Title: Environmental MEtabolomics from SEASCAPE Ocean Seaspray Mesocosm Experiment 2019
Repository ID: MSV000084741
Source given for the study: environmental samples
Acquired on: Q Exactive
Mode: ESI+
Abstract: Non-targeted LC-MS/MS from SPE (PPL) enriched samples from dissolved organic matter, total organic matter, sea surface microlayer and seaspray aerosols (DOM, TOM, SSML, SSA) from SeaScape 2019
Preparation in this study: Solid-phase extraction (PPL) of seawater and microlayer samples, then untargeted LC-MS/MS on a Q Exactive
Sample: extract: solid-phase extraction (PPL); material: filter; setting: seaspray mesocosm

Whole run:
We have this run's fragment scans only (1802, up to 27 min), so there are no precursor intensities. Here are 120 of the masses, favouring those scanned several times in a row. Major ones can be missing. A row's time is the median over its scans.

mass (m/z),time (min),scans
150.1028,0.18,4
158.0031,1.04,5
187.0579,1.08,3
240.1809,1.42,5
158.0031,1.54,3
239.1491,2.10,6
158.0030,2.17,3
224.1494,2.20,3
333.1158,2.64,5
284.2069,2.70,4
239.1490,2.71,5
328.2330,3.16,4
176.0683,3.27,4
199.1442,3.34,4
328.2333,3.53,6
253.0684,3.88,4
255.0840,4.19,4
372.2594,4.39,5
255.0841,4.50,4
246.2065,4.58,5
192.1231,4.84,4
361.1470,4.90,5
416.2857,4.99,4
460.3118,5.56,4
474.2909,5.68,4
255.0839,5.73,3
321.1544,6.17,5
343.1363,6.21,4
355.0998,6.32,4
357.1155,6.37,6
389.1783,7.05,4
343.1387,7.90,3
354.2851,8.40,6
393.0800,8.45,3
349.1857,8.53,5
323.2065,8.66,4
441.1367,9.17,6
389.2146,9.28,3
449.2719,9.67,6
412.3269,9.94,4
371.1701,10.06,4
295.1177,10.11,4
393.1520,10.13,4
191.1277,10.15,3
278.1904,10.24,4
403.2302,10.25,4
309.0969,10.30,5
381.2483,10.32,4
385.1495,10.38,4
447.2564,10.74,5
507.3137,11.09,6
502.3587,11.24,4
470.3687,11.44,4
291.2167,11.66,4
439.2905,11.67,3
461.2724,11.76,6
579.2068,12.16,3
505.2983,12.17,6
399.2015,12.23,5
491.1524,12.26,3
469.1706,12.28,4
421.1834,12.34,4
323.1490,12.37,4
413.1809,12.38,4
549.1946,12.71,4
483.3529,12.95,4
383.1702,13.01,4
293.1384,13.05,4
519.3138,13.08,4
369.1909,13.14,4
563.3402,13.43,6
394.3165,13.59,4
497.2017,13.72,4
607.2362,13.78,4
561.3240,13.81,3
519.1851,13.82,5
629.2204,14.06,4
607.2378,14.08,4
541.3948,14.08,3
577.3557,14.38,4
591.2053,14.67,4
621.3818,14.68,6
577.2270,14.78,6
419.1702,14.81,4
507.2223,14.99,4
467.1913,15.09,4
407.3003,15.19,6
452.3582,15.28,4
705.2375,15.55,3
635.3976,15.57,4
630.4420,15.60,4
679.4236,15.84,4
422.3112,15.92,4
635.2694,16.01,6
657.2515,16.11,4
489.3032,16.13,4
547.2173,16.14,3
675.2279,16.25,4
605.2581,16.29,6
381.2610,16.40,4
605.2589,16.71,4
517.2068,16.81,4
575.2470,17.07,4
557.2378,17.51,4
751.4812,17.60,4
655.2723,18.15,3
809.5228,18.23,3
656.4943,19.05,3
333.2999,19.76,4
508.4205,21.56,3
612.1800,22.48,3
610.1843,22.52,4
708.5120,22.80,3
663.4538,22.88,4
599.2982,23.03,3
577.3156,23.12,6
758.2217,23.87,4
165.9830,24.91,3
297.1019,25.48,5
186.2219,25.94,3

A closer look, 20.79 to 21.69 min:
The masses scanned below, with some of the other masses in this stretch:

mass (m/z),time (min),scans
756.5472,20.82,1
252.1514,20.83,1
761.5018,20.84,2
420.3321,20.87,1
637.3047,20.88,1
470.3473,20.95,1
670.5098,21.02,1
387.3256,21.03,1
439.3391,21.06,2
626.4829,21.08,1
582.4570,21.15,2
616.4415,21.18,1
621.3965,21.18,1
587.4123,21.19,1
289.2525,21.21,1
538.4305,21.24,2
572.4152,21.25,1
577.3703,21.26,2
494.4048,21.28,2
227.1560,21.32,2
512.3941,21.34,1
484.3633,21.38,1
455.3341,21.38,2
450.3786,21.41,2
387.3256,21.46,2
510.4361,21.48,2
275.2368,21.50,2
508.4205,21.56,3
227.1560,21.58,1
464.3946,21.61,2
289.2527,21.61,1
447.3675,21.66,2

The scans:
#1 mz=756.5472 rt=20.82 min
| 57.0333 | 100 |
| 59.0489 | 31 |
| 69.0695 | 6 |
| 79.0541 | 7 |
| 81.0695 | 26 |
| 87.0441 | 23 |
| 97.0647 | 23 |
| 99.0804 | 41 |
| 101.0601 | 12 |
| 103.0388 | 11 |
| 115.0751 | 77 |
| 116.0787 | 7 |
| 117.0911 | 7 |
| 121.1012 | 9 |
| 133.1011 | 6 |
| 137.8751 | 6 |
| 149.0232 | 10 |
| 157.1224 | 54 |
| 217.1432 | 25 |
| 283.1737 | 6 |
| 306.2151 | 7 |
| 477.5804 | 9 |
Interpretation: Ranked ion formulas (unconfirmed): C38H78NO13+ 0.59. Assuming C38H78NO13+: assigned product ions: 217.1432 C11H21O4+, 157.1224 C9H17O2+, 149.0232 C8H5O3+, 133.1011 C10H13+, 121.1012 C9H13+, 117.0911 C6H13O2+, 115.0751 C6H11O2+, 103.0388 C4H7O3+, 101.0601 C5H9O2+, 99.0804 C6H11O+, 97.0647 C6H9O+, 87.0441 C4H7O2+, 81.0695 C6H9+, 79.0541 C6H7+, 69.0695 C5H9+, 59.0489 C3H7O+, 57.0333 C3H5O+.

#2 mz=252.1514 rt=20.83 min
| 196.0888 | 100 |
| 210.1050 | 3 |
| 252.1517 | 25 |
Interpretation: Likely formula C15H22ClN ([M+H]+, ion C15H23ClN+). (p = 0.90).
Peaks:
252.1517: C15H23ClN+ (precursor)
196.0888: C11H15ClN+ loss of C4H8

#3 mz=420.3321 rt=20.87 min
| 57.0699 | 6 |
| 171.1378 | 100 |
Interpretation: Likely formula C22H42O6 ([M+NH4]+, ion C22H46NO6+). (p = 0.85).
Peaks:
171.1378: C10H19O2+
57.0699: C4H9+

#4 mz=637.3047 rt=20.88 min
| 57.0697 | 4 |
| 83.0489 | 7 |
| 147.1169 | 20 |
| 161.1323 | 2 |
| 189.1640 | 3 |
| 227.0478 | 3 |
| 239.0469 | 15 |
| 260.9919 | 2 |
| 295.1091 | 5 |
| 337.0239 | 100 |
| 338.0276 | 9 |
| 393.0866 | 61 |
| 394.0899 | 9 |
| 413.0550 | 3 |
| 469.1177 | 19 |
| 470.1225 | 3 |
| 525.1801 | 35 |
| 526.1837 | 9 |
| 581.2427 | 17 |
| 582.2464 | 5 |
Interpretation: Likely formula C33H50O8P2 ([M+H]+, ion C33H51O8P2+). (p = 0.80).
Peaks:
581.2427: C29H43O8P2+ loss of C4H8
525.1801: C25H35O8P2+
469.1177: C21H27O8P2+
393.0866: C15H23O8P2+
337.0239: C11H15O8P2+
295.1091: C15H20O4P+
239.0469: C11H12O4P+
147.1169: C11H15+
83.0489: C5H7O+
Chance of each structure for C33H50O8P2 [M+H]+:
CC(C)(C)c1ccc(OP2(=O)OCC3(CO2)COP(=O)(Oc2ccc(C(C)(C)C)cc2C(C)(C)C)OC3)c(C(C)(C)C)c1: 48%
something else: 52%

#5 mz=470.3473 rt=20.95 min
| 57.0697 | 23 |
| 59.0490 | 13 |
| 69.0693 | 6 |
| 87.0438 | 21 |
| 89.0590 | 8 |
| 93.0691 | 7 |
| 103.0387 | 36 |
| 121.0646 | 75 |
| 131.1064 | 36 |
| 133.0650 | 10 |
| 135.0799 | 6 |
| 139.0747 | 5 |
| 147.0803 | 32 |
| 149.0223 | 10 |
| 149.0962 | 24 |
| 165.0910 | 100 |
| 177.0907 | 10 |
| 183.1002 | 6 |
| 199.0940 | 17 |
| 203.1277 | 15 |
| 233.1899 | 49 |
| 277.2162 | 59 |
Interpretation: Ranked ion formulas (unconfirmed): C26H48NO6+ 0.70. Assuming C26H48NO6+: assigned product ions: 277.2162 C18H29O2+, 233.1899 C16H25O+, 203.1277 C10H19O4+, 177.0907 C11H13O2+, 165.0910 C10H13O2+, 149.0962 C10H13O+, 149.0223 C8H5O3+, 147.0803 C10H11O+, 139.0747 C8H11O2+, 135.0799 C9H11O+, 133.0650 C9H9O+, 131.1064 C7H15O2+, 121.0646 C8H9O+, 103.0387 C4H7O3+, 93.0691 C7H9+, 87.0438 C4H7O2+, 69.0693 C5H9+, 59.0490 C3H7O+, 57.0697 C4H9+.

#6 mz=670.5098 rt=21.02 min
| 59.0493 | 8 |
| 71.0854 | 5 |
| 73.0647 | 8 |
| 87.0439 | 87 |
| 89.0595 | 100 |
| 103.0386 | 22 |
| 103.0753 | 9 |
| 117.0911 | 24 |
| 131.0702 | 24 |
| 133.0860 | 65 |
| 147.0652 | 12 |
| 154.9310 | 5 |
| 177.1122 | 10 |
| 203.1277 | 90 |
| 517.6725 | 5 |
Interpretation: Tentative composition C34H72NO11+. (p = 0.53).
Peaks:
203.1277: C10H19O4+
177.1122: C8H17O4+
147.0652: C6H11O4+
133.0860: C6H13O3+
131.0702: C6H11O3+
117.0911: C6H13O2+
103.0753: C5H11O2+
103.0386: C4H7O3+
89.0595: C4H9O2+
87.0439: C4H7O2+
73.0647: C4H9O+
71.0854: C5H11+
59.0493: C3H7O+

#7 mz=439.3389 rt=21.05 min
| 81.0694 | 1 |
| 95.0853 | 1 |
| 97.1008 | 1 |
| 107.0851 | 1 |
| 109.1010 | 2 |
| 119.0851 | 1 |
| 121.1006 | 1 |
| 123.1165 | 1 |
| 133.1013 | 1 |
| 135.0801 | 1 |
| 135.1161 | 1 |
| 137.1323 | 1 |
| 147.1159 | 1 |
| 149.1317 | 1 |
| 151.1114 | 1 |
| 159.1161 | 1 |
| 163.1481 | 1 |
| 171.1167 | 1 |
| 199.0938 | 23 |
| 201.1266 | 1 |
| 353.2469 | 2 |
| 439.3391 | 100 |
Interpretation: Fragments with one fitting formula: 123.1165 C9H15+, 109.1010 C8H13+, 107.0851 C8H11+, 95.0853 C7H11+.

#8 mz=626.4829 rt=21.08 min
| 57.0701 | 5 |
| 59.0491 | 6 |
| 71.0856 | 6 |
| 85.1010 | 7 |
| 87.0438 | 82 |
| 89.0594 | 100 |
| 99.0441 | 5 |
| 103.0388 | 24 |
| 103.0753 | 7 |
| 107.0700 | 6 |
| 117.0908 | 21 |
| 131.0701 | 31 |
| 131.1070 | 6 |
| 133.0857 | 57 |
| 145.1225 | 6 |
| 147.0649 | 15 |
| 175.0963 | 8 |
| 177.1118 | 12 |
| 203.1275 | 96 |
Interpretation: Fragments with one fitting formula: 147.0649 C6H11O4+, 145.1225 C8H17O2+, 133.0857 C6H13O3+, 131.1070 C7H15O2+, 131.0701 C6H11O3+, 117.0908 C6H13O2+, 107.0700 C4H11O3+, 103.0753 C5H11O2+, 103.0388 C4H7O3+, 99.0441 C5H7O2+, 89.0594 C4H9O2+, 87.0438 C4H7O2+, 85.1010 C6H13+, 71.0856 C5H11+, 59.0491 C3H7O+, 57.0701 C4H9+. Commonly read as 133.0857 (polyethylene glycol unit), 89.0594 (polyethylene glycol unit), though other structures fit. Ranked ion formulas (unconfirmed): C32H68NO10+ 0.12.

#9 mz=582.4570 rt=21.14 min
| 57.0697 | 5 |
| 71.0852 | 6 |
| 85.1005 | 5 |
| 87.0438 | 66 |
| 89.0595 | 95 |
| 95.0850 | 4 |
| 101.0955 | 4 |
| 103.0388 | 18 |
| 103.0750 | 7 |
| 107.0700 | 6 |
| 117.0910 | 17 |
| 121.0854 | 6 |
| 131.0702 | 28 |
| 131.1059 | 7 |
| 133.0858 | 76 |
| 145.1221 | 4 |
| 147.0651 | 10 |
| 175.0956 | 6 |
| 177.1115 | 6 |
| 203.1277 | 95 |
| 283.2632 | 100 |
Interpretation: Likely formula C30H60O9 ([M+NH4]+, ion C30H64NO9+). (p = 0.94).
Peaks:
283.2632: C18H35O2+
203.1277: C10H19O4+
177.1115: C8H17O4+
175.0956: C8H15O4+
147.0651: C6H11O4+
133.0858: C6H13O3+
131.1059: C7H15O2+
131.0702: C6H11O3+
121.0854: C5H13O3+
117.0910: C6H13O2+
107.0700: C4H11O3+
103.0750: C5H11O2+
103.0388: C4H7O3+
89.0595: C4H9O2+
87.0438: C4H7O2+
85.1005: C6H13+
71.0852: C5H11+
57.0697: C4H9+
Chance of each structure for C30H60O9 [M+NH4]+:
CCCCCCCCCCCCCCCCOCCOCCOCCOCCOCCOCCOCC(=O)O: 26%
CCCCCCCCCCCCCCCC(=O)OCCOCCOCCOCCOCCOCCOCCO: 5%
CCCCCCCCCCCCCCCCOC(=O)COCCOCCOCCOCCOCCOCCO (in silico): 4%
something else: 65%

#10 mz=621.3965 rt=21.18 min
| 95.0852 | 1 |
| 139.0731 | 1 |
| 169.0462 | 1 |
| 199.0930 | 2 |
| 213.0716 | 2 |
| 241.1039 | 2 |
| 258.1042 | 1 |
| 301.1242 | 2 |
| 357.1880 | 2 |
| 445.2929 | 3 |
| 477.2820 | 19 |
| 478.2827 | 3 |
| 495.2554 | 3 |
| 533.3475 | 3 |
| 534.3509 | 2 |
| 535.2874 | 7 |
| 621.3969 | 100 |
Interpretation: Likely formula C33H58O9 ([M+Na]+, ion C33H58NaO9+). (p = 0.92).
Peaks:
621.3969: C33H58NaO9+ (precursor)
535.2874: C27H44NaO9+ loss of C6H14
533.3475: C31H49O7+
495.2554: C24H40NaO9+
477.2820: C25H42NaO7+
445.2929: C25H42NaO5+
357.1880: C16H30NaO7+
241.1039: C10H18NaO5+
169.0462: C6H10NaO4+
139.0731: C6H12NaO2+
95.0852: C7H11+

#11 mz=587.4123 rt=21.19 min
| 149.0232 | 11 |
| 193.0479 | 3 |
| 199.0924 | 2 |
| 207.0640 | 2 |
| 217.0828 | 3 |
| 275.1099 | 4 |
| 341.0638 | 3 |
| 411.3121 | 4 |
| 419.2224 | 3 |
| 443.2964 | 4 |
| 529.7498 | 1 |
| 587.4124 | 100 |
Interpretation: Appears at about the same time as scan 9, and the two masses fit one molecule, C30H60O9, as [M+NH4]+ there and [M+Na]+ here. So this ion is probably C30H60NaO9+.
Peaks:
587.4124: C30H60NaO9+ (precursor)
275.1099: C10H20NaO7+
149.0232: C8H5O3+

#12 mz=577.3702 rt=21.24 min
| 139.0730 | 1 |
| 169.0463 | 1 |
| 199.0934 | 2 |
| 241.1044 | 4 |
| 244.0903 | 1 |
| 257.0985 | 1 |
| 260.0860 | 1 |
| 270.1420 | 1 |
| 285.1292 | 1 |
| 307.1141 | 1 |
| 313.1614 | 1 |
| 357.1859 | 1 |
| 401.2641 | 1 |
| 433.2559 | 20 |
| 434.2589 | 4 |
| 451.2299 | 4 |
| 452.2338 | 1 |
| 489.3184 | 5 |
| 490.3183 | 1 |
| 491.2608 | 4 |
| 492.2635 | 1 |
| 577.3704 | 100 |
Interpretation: Likely formula C31H54O8 ([M+Na]+, ion C31H54NaO8+). This ion alone may not settle the call. (p = 0.79).
Peaks:
577.3704: C31H54NaO8+ (precursor)
491.2608: C25H40NaO8+ loss of C6H14
489.3184: C27H46NaO6+ loss of C4H8O2
451.2299: C22H36NaO8+
433.2559: C23H38NaO6+
313.1614: C14H26NaO6+
241.1044: C10H18NaO5+
199.0934: C8H16NaO4+
169.0463: C6H10NaO4+

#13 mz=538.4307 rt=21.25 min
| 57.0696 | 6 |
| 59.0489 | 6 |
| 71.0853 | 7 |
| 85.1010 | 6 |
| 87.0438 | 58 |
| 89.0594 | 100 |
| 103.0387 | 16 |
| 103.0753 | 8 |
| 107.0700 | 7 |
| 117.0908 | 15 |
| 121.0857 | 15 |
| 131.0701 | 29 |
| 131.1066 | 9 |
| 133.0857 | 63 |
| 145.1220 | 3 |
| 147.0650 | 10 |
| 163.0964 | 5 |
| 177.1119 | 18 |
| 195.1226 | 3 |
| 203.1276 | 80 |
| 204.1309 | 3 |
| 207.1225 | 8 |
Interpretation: Tentative composition C28H60NO8+. This spectrum alone may not be enough to confirm it. (p = 0.65).
Peaks:
207.1225: C9H19O5+
203.1276: C10H19O4+
163.0964: C7H15O4+
147.0650: C6H11O4+
131.1066: C7H15O2+
131.0701: C6H11O3+
121.0857: C5H13O3+
117.0908: C6H13O2+
107.0700: C4H11O3+
103.0753: C5H11O2+
103.0387: C4H7O3+
87.0438: C4H7O2+
85.1010: C6H13+
71.0853: C5H11+
59.0489: C3H7O+
57.0696: C4H9+
Chance of each structure for C28H56O8 [M+NH4]+:
CCCCCCCCCCCCCCCC(=O)OCCOCCOCCOCCOCCOCCO: 33%
something else: 67%

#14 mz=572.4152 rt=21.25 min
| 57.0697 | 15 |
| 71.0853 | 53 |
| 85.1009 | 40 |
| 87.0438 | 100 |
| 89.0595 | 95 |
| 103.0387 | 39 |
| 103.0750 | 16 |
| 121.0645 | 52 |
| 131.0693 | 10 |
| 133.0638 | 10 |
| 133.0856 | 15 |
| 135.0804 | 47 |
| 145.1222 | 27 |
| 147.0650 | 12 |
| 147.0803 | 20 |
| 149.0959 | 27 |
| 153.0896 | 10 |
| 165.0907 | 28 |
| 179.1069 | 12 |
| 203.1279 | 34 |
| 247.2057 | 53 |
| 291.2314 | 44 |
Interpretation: Appears at about the same time as scan 12, and together they fit one molecule, C31H54O8, as [M+Na]+ there and [M+NH4]+ here. So this ion is probably C31H58NO8+.
Peaks:
291.2314: C19H31O2+
247.2057: C17H27O+
203.1279: C10H19O4+
179.1069: C11H15O2+
165.0907: C10H13O2+
149.0959: C10H13O+
147.0803: C10H11O+
147.0650: C6H11O4+
145.1222: C8H17O2+
135.0804: C9H11O+
133.0638: C9H9O+
131.0693: C6H11O3+
121.0645: C8H9O+
103.0750: C5H11O2+
103.0387: C4H7O3+
87.0438: C4H7O2+
85.1009: C6H13+
71.0853: C5H11+
57.0697: C4H9+

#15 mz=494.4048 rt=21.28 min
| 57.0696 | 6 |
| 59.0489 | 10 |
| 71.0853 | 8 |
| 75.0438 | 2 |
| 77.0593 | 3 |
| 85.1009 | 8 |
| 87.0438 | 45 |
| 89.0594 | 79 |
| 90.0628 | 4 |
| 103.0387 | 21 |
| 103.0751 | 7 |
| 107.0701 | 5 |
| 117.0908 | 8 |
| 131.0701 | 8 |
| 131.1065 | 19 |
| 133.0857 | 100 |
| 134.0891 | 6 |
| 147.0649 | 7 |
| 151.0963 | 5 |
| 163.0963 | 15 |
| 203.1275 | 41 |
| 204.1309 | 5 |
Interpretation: Tentative composition C26H56NO7+. This spectrum alone may not be enough to confirm it. (p = 0.56).
Peaks:
203.1275: C10H19O4+
163.0963: C7H15O4+
151.0963: C6H15O4+
147.0649: C6H11O4+
131.1065: C7H15O2+
131.0701: C6H11O3+
117.0908: C6H13O2+
107.0701: C4H11O3+
103.0751: C5H11O2+
103.0387: C4H7O3+
87.0438: C4H7O2+
85.1009: C6H13+
71.0853: C5H11+
59.0489: C3H7O+
57.0696: C4H9+

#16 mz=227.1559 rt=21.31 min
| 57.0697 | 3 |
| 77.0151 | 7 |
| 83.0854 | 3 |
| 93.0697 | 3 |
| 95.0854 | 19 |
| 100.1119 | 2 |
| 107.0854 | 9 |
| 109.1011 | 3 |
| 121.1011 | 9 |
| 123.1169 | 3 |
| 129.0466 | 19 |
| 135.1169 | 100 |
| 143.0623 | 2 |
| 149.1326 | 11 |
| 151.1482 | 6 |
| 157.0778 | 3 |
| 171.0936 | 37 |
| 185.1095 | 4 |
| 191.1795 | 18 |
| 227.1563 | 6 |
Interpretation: Tentative composition C14H24Cl+. (p = 0.66).
Peaks:
227.1563: C14H24Cl+ (precursor)
191.1795: C14H23+ loss of HCl
171.0936: C10H16Cl+ loss of C4H8
151.1482: C11H19+ loss of C3H5Cl
149.1326: C11H17+ loss of C3H7Cl
135.1169: C10H15+ loss of C4H9Cl
129.0466: C7H10Cl+ loss of C7H14
121.1011: C9H13+
107.0854: C8H11+
95.0854: C7H11+
77.0151: C3H6Cl+

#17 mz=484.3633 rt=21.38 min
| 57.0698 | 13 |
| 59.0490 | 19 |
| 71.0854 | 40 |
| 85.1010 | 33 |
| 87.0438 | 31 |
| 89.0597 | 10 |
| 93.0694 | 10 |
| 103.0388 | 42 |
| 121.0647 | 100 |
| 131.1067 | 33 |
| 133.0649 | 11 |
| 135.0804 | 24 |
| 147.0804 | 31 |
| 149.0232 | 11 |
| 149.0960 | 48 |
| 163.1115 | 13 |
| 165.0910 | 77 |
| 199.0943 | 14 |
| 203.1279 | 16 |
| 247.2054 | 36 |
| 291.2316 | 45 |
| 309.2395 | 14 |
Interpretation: Tentatively CCCCCCCCCc1ccc(OCCOCCOCCOCC(=O)OC(C)(C)C)cc1 or a related isomer (C27H46O6, [M+NH4]+). (p = 0.50).
Peaks:
291.2316: C19H31O2+
247.2054: C17H27O+
203.1279: C10H19O4+
165.0910: C10H13O2+
163.1115: C11H15O+
149.0960: C10H13O+
149.0232: C8H5O3+
147.0804: C10H11O+
135.0804: C9H11O+
133.0649: C9H9O+
131.1067: C7H15O2+
121.0647: C8H9O+
103.0388: C4H7O3+
93.0694: C7H9+
87.0438: C4H7O2+
85.1010: C6H13+
71.0854: C5H11+
59.0490: C3H7O+
57.0698: C4H9+

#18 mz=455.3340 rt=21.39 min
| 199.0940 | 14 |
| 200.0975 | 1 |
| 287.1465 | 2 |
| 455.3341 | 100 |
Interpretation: Tentative composition C24H48NaO6+. (p = 0.90).
Peaks:
455.3341: C24H48NaO6+ (precursor)
287.1465: C12H24NaO6+
199.0940: C8H16NaO4+

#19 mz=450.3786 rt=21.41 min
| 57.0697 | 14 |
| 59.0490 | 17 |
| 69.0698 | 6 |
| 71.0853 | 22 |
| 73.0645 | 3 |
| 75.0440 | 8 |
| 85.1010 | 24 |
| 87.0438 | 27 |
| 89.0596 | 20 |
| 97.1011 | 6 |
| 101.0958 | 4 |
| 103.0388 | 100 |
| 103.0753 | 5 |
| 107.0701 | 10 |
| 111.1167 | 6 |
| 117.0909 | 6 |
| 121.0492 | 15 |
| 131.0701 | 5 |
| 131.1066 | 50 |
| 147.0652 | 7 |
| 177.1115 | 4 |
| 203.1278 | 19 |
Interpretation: Tentative composition C24H52NO6+. This ion alone may not settle the call. (p = 0.77).
Peaks:
203.1278: C10H19O4+
147.0652: C6H11O4+
131.1066: C7H15O2+
131.0701: C6H11O3+
121.0492: C4H9O4+
117.0909: C6H13O2+
111.1167: C8H15+
107.0701: C4H11O3+
103.0753: C5H11O2+
103.0388: C4H7O3+
97.1011: C7H13+
87.0438: C4H7O2+
85.1010: C6H13+
75.0440: C3H7O2+
71.0853: C5H11+
69.0698: C5H9+
59.0490: C3H7O+
57.0697: C4H9+

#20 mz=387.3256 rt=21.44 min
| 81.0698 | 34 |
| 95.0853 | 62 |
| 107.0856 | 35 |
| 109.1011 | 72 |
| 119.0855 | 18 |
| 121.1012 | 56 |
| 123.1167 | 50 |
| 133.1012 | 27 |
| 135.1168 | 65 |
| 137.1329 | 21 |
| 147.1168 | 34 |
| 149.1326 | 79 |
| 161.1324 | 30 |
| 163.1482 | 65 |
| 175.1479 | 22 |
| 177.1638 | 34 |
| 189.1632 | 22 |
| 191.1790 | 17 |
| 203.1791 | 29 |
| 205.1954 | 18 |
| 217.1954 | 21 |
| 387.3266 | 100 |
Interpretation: Ion formula C26H43O2+; adduct and structure open. (p = 1.00).
Peaks:
387.3266: C26H43O2+ (precursor)
217.1954: C16H25+
205.1954: C15H25+
203.1791: C15H23+
191.1790: C14H23+
189.1632: C14H21+
177.1638: C13H21+
175.1479: C13H19+
163.1482: C12H19+
161.1324: C12H17+
149.1326: C11H17+
147.1168: C11H15+
137.1329: C10H17+
135.1168: C10H15+
133.1012: C10H13+
123.1167: C9H15+
121.1012: C9H13+
119.0855: C9H11+
109.1011: C8H13+
107.0856: C8H11+
95.0853: C7H11+
81.0698: C6H9+

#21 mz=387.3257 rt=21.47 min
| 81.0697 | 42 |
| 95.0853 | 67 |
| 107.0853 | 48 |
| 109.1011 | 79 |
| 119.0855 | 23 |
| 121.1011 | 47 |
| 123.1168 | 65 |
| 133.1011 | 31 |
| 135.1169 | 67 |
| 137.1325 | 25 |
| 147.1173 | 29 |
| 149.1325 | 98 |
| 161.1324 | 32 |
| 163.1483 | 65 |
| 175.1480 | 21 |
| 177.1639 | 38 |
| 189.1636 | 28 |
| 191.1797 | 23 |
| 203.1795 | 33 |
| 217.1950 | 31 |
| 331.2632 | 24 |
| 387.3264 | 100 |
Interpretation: Ion formula C26H43O2+; adduct and structure open. (p = 1.00).
Peaks:
387.3264: C26H43O2+ (precursor)
331.2632: C22H35O2+ loss of C4H8
217.1950: C16H25+
203.1795: C15H23+
191.1797: C14H23+
189.1636: C14H21+
177.1639: C13H21+
175.1480: C13H19+
163.1483: C12H19+
161.1324: C12H17+
149.1325: C11H17+
147.1173: C11H15+
137.1325: C10H17+
135.1169: C10H15+
133.1011: C10H13+
123.1168: C9H15+
121.1011: C9H13+
119.0855: C9H11+
109.1011: C8H13+
107.0853: C8H11+
95.0853: C7H11+
81.0697: C6H9+

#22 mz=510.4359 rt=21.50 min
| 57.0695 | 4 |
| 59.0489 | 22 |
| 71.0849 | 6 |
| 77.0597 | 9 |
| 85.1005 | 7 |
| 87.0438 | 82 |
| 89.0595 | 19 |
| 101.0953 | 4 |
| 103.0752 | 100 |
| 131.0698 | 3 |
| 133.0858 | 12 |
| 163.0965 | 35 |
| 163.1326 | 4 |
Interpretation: Likely formula C27H56O7 ([M+NH4]+, ion C27H60NO7+). (p = 0.84). Class: Organooxygen compounds.
Peaks:
163.0965: C7H15O4+
103.0752: C5H11O2+
87.0438: C4H7O2+
85.1005: C6H13+
77.0597: C3H9O2+
71.0849: C5H11+
59.0489: C3H7O+

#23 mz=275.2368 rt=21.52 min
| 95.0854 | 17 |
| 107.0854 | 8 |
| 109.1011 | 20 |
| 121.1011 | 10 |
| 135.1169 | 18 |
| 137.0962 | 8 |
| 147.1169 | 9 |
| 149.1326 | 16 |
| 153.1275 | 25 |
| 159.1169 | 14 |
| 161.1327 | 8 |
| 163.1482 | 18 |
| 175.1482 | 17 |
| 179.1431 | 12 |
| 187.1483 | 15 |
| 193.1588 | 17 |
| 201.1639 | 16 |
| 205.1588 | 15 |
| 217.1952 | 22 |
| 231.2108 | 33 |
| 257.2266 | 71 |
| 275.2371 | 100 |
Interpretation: Ion formula C19H31O+; adduct and structure open. (p = 1.00).
Peaks:
275.2371: C19H31O+ (precursor)
257.2266: C19H29+ loss of H2O
231.2108: C17H27+ loss of C2H4O
217.1952: C16H25+ loss of C3H6O
205.1588: C14H21O+ loss of C5H10
201.1639: C15H21+ loss of C4H10O
193.1588: C13H21O+ loss of C6H10
187.1483: C14H19+ loss of C5H12O
179.1431: C12H19O+ loss of C7H12
175.1482: C13H19+
163.1482: C12H19+
161.1327: C12H17+
159.1169: C12H15+
153.1275: C10H17O+
149.1326: C11H17+
147.1169: C11H15+
137.0962: C9H13O+
135.1169: C10H15+
121.1011: C9H13+
109.1011: C8H13+
107.0854: C8H11+
95.0854: C7H11+

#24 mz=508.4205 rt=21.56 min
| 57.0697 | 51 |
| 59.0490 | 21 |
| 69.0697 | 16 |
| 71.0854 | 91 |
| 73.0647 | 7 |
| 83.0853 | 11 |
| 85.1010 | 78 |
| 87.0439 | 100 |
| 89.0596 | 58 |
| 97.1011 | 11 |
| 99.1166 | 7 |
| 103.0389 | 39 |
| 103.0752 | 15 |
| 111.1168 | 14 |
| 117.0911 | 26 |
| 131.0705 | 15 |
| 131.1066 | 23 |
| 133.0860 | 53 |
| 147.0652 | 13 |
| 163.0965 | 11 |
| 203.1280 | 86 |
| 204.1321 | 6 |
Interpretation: Likely formula C27H54O7 ([M+NH4]+, ion C27H58NO7+). (p = 0.82).
Peaks:
203.1280: C10H19O4+
163.0965: C7H15O4+
147.0652: C6H11O4+
131.1066: C7H15O2+
131.0705: C6H11O3+
117.0911: C6H13O2+
111.1168: C8H15+
103.0752: C5H11O2+
103.0389: C4H7O3+
99.1166: C7H15+
97.1011: C7H13+
87.0439: C4H7O2+
85.1010: C6H13+
83.0853: C6H11+
73.0647: C4H9O+
71.0854: C5H11+
69.0697: C5H9+
59.0490: C3H7O+
57.0697: C4H9+

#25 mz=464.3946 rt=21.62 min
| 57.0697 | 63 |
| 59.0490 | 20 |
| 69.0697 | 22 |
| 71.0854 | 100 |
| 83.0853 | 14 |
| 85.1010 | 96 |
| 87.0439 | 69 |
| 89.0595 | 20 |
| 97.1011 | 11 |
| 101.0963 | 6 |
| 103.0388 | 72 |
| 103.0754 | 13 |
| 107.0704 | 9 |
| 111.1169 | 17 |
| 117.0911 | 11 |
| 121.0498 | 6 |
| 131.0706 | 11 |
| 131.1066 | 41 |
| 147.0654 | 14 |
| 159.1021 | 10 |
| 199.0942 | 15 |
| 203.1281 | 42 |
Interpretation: Ranked ion formulas (unconfirmed): C25H54NO6+ 0.84. The first would be C25H50O6 as [M+NH4]+. Assuming C25H54NO6+: assigned ions: 203.1281 C10H19O4+, 159.1021 C8H15O3+, 147.0654 C6H11O4+, 131.1066 C7H15O2+, 131.0706 C6H11O3+, 121.0498 C4H9O4+, 117.0911 C6H13O2+, 111.1169 C8H15+, 107.0704 C4H11O3+, 103.0754 C5H11O2+, 103.0388 C4H7O3+, 101.0963 C6H13O+, 97.1011 C7H13+, 87.0439 C4H7O2+, 85.1010 C6H13+, 83.0853 C6H11+, 71.0854 C5H11+, 69.0697 C5H9+, 59.0490 C3H7O+, 57.0697 C4H9+.

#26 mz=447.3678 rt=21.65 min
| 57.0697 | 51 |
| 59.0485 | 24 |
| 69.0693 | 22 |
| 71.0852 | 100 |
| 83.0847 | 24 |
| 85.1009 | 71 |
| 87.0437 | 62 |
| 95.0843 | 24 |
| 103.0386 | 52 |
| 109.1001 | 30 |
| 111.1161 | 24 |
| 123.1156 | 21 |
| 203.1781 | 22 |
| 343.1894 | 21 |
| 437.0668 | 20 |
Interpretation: Ranked ion formulas (unconfirmed): C25H51O6+ 0.64. The first would be C25H50O6 as [M+H]+. Assuming C25H51O6+: peaks explained: 111.1161 C8H15+, 103.0386 C4H7O3+, 87.0437 C4H7O2+, 85.1009 C6H13+, 83.0847 C6H11+, 71.0852 C5H11+, 69.0693 C5H9+, 59.0485 C3H7O+, 57.0697 C4H9+.

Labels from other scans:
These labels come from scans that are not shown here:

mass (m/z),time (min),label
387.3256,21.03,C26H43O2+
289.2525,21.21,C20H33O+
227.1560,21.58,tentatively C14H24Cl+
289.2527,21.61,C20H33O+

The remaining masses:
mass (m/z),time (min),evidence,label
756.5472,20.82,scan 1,unknown
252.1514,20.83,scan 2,probably C15H22ClN [M+H]+
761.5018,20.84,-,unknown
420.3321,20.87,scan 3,probably C22H42O6 [M+NH4]+
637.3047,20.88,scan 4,probably C33H50O8P2 [M+H]+
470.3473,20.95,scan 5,unknown
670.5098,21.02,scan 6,"tentatively C34H72NO11+, in a PEG-type series, so probably a contaminant"
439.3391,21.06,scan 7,unknown
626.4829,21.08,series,"probably an ethoxylated polymer, one of a series 44.026 Da apart in neutral mass"
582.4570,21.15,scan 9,"probably C30H60O9 [M+NH4]+, in a PEG-type series, so probably a contaminant"
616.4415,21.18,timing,probably [M+NH4]+ of the molecule that gives 621.3965 (C33H58O9)
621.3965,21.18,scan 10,probably C33H58O9 [M+Na]+
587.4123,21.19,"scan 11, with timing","probably [M+Na]+ of the molecule that gives 582.4570 (C30H60O9), in a PEG-type series, so probably a contaminant"
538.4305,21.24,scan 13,"tentatively C28H60NO8+, in a PEG-type series, so probably a contaminant"
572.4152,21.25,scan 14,probably C31H54O8 [M+NH4]+
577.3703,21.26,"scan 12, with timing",probably [M+Na]+ of the molecule that gives 572.4152 (C31H54O8)
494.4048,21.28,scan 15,"tentatively C26H56NO7+, in a PEG-type series, so probably a contaminant"
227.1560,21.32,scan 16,tentatively C14H24Cl+
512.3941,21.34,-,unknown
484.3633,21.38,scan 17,"tentatively CCCCCCCCCc1ccc(OCCOCCOCCOCC(=O)OC(C)(C)C)cc1 or an isomer, C27H46O6 [M+NH4]+, usually a lab contaminant"
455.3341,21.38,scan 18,tentatively C24H48NaO6+
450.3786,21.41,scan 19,"tentatively C24H52NO6+, in a PEG-type series, so probably a contaminant"
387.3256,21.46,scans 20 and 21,C26H43O2+
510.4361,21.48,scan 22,probably C27H56O7 [M+NH4]+
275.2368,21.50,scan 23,C19H31O+
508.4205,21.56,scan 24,probably C27H54O7 [M+NH4]+
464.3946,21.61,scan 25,unknown
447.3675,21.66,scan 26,unknown

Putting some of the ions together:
- At 21.15 min, 2 masses probably come from one molecule, C30H60O9, in a PEG-type series, so probably a contaminant: 582.4570 [M+NH4]+ and 587.4123 [M+Na]+.
- At 21.18 min, 2 masses probably come from one molecule, C33H58O9: 621.3965 [M+Na]+ and 616.4415 [M+NH4]+.
- At 21.25 min, 2 masses probably come from one molecule, C31H54O8: 572.4152 [M+NH4]+ and 577.3703 [M+Na]+.